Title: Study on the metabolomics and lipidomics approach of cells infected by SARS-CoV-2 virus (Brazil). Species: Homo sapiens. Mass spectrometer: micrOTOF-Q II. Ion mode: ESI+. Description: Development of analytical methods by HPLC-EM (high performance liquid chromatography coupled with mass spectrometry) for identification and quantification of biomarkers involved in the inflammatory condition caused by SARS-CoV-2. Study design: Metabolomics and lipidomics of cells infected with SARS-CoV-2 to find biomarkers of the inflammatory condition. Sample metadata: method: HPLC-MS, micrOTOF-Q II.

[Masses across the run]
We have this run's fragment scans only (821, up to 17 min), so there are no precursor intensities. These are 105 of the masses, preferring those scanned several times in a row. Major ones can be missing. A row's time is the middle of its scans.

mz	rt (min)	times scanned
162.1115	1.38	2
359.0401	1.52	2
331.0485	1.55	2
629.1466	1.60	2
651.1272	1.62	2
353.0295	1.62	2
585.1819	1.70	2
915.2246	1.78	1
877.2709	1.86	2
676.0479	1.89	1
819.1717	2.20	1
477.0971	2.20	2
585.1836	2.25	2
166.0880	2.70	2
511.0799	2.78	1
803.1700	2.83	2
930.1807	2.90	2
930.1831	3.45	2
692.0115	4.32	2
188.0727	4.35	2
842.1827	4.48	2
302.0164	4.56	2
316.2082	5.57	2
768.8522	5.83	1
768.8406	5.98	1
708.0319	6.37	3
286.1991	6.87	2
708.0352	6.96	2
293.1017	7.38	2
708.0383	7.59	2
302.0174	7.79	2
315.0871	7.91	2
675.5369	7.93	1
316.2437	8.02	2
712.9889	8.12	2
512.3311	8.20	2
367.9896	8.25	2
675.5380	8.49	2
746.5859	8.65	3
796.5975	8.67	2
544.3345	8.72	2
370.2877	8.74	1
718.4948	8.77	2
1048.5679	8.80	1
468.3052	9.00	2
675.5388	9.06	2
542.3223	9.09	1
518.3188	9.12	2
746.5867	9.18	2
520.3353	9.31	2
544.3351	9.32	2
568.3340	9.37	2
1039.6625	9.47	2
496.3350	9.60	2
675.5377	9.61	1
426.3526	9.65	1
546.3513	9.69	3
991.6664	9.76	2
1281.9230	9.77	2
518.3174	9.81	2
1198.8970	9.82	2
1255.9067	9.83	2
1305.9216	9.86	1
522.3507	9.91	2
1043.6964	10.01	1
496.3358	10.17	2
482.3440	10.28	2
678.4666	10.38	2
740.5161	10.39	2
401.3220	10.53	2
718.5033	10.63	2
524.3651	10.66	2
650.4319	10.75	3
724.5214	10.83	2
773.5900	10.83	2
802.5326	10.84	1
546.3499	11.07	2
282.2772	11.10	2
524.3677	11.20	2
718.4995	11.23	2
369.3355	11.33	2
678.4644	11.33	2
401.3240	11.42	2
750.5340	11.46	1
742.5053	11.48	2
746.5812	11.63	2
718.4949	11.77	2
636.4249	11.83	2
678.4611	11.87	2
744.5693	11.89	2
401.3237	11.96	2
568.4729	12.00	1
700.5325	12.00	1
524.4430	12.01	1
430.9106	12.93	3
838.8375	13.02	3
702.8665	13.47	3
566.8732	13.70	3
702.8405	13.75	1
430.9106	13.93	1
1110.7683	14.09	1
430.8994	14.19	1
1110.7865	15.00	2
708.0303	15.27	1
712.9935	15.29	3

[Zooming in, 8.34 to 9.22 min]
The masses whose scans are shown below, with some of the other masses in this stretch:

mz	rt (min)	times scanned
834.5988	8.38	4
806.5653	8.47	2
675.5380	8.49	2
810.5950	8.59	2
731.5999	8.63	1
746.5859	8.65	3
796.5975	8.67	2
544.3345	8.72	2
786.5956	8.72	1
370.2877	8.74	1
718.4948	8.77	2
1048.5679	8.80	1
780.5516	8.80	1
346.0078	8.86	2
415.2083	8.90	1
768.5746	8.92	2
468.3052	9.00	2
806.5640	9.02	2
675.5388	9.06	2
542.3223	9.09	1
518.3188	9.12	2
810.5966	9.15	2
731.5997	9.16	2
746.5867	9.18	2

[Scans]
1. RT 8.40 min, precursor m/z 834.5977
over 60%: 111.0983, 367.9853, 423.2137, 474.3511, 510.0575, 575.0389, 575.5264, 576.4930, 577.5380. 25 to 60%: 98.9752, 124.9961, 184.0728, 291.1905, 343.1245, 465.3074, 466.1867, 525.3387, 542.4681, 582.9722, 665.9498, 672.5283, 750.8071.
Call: Level 3: PC 40:6 | C48H84NO8P | [M+H]+.
Peak formulas, by exact mass:
184.0728 C5H15NO4P+
542.4681 C32H65NO3P+

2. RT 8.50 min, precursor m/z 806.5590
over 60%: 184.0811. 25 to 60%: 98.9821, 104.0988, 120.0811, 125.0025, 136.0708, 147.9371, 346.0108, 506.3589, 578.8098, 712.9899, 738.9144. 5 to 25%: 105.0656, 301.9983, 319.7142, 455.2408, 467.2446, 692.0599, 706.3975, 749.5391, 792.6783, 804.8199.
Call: Tentative composition C46H81NO8P+. A better scan would help confirm this.

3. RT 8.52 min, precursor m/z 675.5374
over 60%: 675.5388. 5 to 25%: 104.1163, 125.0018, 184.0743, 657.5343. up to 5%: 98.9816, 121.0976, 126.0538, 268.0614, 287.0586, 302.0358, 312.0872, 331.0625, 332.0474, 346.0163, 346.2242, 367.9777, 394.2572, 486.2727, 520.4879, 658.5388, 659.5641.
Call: C37H76N2O6P+; most likely C37H75N2O6P as [M+H]+. No structure assigned. Class: Sphingolipids.
Peak formulas, by exact mass:
121.0976 C4H13N2O2+
126.0538 C6H8NO2+
657.5343 C37H74N2O5P+ loss of H2O
675.5388 C37H76N2O6P+ precursor

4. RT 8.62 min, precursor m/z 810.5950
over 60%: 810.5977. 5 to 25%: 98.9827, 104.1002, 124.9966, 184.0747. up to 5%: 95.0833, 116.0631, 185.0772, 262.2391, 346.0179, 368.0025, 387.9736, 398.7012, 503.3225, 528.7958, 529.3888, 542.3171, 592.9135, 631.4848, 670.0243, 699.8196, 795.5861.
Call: Composition C46H85NO8P+; not identified further.

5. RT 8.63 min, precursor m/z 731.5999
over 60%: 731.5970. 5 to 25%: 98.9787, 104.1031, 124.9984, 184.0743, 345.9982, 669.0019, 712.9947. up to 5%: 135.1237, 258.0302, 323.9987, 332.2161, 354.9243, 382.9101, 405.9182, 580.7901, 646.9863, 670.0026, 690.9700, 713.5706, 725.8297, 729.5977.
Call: Fragments are those of a sphingomyelin. Mass fits SM 36:1;O2, C41H83N2O6P, as [M+H]+.

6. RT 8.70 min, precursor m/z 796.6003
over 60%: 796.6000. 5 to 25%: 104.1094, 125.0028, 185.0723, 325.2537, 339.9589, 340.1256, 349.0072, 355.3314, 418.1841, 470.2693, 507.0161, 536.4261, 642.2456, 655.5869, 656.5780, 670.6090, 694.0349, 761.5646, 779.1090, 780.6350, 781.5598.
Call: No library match. Formula: undetermined. Losses from the precursor: H2O + NH3 to 761.5646, C2H8NO4P to 655.5869.

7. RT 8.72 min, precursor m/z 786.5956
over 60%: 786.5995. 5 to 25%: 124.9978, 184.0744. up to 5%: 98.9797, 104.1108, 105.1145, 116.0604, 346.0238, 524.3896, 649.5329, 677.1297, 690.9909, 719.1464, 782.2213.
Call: Level 3: PC 36:2 | C44H84NO8P | [M+H]+. Sum composition; the individual chains are not resolved.

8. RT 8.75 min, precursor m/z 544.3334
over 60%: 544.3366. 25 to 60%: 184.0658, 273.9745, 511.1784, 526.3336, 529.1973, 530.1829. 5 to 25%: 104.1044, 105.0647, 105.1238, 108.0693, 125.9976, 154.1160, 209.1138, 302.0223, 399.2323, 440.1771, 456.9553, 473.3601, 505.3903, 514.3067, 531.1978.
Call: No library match. Formula: undetermined. By mass alone: 105.0647 C3H9N2O2+.

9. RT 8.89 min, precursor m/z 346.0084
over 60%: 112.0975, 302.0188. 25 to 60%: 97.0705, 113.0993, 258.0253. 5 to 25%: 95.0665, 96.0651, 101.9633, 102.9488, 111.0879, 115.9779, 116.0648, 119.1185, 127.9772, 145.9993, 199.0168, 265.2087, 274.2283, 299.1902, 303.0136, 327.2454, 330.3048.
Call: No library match. Formula: undetermined. Losses from the precursor: CO2 to 302.0188. By mass alone: 119.1185 C5H15N2O+.

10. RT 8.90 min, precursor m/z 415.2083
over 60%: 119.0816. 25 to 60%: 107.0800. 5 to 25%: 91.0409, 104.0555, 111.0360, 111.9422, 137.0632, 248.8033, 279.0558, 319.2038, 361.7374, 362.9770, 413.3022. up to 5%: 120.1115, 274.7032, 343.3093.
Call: Tentative composition C24H31O6+. A better scan would help confirm this. Some main peaks are unassigned, so the spectrum may be mixed.

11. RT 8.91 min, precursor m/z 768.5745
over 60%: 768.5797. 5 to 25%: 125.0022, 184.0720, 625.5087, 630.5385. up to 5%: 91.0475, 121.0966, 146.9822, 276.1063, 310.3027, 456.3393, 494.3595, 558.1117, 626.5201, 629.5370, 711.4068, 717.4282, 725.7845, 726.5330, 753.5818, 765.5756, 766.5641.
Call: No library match. Formula: undetermined. Losses from the precursor: C3H6 to 726.5330.

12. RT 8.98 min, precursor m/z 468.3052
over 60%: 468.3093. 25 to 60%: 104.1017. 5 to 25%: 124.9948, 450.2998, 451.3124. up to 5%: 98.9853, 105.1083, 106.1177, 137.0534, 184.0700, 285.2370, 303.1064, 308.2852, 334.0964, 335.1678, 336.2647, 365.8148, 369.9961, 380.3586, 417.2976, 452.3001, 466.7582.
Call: Composition C22H47NO7P+; not identified further.

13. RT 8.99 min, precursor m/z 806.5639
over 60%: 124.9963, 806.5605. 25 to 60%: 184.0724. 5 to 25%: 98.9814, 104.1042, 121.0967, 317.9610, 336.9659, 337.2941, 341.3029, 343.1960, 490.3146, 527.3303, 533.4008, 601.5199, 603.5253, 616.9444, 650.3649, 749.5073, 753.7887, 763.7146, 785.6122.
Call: Tentative composition C46H81NO8P+.

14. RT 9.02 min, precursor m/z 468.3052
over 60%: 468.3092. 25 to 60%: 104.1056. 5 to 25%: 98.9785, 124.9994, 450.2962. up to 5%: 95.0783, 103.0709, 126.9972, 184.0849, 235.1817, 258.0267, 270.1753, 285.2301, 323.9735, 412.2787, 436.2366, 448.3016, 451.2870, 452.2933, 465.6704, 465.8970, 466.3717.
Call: Composition C22H47NO7P+; not identified further. Class: Glycerophospholipids.
Peak formulas, by exact mass:
104.1056 C5H14NO+
124.9994 C2H6O4P+
450.2962 C22H45NO6P+ loss of H2O
468.3092 C22H47NO7P+ precursor

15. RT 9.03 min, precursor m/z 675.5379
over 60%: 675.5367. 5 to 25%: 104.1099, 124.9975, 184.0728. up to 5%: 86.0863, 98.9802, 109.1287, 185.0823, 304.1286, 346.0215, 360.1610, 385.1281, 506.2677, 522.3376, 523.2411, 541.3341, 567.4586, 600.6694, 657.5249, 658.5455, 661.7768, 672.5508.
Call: SM 32:1;O2, C37H75N2O6P, [M+H]+; sphingomyelin by its class-specific fragments.
Peak formulas, by exact mass:
124.9975 C4HN2O3+
184.0728 C5H15NO4P+
304.1286 C13H23NO5P+
657.5249 C37H74N2O5P+ loss of H2O
675.5367 C37H76N2O6P+ precursor

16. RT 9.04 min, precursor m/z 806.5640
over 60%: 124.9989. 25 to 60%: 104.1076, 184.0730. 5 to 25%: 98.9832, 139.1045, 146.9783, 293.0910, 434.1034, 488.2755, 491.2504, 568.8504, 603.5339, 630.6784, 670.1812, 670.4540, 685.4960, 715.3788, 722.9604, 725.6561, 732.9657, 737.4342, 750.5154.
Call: C46H81NO8P+; most likely C46H80NO8P as [M+H]+. No structure assigned. Class: Glycerophospholipids.
Peak formulas, by exact mass:
98.9832 H4O4P+
104.1076 C5H14NO+
124.9989 C2H6O4P+
184.0730 C5H15NO4P+
293.0910 C15H18O4P+
488.2755 C24H43NO7P+
491.2504 C27H40O6P+
603.5339 C39H71O4+
670.4540 C37H67O8P+•

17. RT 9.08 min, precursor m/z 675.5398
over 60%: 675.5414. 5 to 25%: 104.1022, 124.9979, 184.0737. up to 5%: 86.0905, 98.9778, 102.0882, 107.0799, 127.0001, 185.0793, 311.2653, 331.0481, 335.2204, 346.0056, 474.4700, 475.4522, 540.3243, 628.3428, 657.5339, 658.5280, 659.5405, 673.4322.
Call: SM 32:1;O2, C37H75N2O6P, [M+H]+; sphingomyelin by its class-specific fragments. Only the total of carbons and double bonds is known.
Peak formulas, by exact mass:
107.0799 C3H11N2O2+
124.9979 C4HN2O3+
475.4522 C32H59O2+
657.5339 C37H74N2O5P+ loss of H2O
675.5414 C37H76N2O6P+ precursor

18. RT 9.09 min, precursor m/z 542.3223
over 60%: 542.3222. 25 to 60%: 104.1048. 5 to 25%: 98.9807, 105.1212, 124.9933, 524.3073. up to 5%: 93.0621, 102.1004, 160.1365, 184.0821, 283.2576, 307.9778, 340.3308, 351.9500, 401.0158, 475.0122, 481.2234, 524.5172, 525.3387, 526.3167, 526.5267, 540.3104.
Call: Tentative composition C28H49NO7P+. A better scan would help confirm this.

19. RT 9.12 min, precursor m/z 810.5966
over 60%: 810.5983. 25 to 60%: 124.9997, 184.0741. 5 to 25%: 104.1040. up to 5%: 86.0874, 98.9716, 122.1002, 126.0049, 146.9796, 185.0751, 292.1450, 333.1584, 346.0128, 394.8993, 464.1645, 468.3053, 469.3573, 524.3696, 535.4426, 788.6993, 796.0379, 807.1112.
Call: Lipid PC 38:4 (C46H84NO8P, [M+H]+); chains and positions are not fixed.
Peak formulas, by exact mass:
124.9997 C2H6O4P+
468.3053 C22H47NO7P+
524.3696 C26H55NO7P+
810.5983 C46H85NO8P+ precursor

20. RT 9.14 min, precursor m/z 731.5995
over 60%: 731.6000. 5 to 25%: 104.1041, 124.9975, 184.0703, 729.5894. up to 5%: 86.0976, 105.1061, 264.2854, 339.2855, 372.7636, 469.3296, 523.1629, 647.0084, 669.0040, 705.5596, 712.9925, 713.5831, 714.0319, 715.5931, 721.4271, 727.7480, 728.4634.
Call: Composition C41H84N2O6P+; not identified further.

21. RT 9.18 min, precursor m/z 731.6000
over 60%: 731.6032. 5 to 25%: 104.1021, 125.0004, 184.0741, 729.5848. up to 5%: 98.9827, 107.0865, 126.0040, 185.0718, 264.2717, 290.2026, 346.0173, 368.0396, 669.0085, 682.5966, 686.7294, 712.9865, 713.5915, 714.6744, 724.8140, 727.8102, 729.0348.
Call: sphingomyelin; SM 36:1;O2; C41H83N2O6P; [M+H]+.
Peak formulas, by exact mass:
98.9827 H4O4P+
125.0004 C2H6O4P+
713.5915 C41H82N2O5P+ loss of H2O
731.6032 C41H84N2O6P+ precursor

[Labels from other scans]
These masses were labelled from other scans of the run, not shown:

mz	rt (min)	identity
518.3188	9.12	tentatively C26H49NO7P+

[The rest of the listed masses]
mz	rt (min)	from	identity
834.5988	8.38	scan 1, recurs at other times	PC 40:6, C48H84NO8P [M+H]+ (perhaps background, or a peak's tail)
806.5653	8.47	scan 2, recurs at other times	tentatively C46H81NO8P+ (perhaps background, or a peak's tail)
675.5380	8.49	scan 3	probably C37H75N2O6P [M+H]+
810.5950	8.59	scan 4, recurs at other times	probably C46H85NO8P+ (perhaps background, or a peak's tail)
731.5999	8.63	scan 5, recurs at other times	SM 36:1;O2, C41H83N2O6P [M+H]+ (perhaps background, or a peak's tail)
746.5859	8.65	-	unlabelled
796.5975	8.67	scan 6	unlabelled
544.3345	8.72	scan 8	unlabelled
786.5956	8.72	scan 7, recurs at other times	PC 36:2, C44H84NO8P [M+H]+ (perhaps background, or a peak's tail)
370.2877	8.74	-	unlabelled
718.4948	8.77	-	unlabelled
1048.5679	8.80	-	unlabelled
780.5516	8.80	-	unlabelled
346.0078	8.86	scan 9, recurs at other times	unlabelled (perhaps background, or a peak's tail)
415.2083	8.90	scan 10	tentatively C24H31O6+ (the spectrum may be mixed)
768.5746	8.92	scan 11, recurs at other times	unlabelled (perhaps background, or a peak's tail)
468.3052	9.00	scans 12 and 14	probably C22H47NO7P+
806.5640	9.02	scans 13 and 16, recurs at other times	probably C46H80NO8P [M+H]+ (perhaps background, or a peak's tail)
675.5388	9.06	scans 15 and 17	SM 32:1;O2, C37H75N2O6P [M+H]+
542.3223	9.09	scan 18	tentatively C28H49NO7P+
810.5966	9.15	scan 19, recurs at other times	PC 38:4, C46H84NO8P [M+H]+ (perhaps background, or a peak's tail)
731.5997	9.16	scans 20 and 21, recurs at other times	SM 36:1;O2, C41H83N2O6P [M+H]+ (perhaps background, or a peak's tail)
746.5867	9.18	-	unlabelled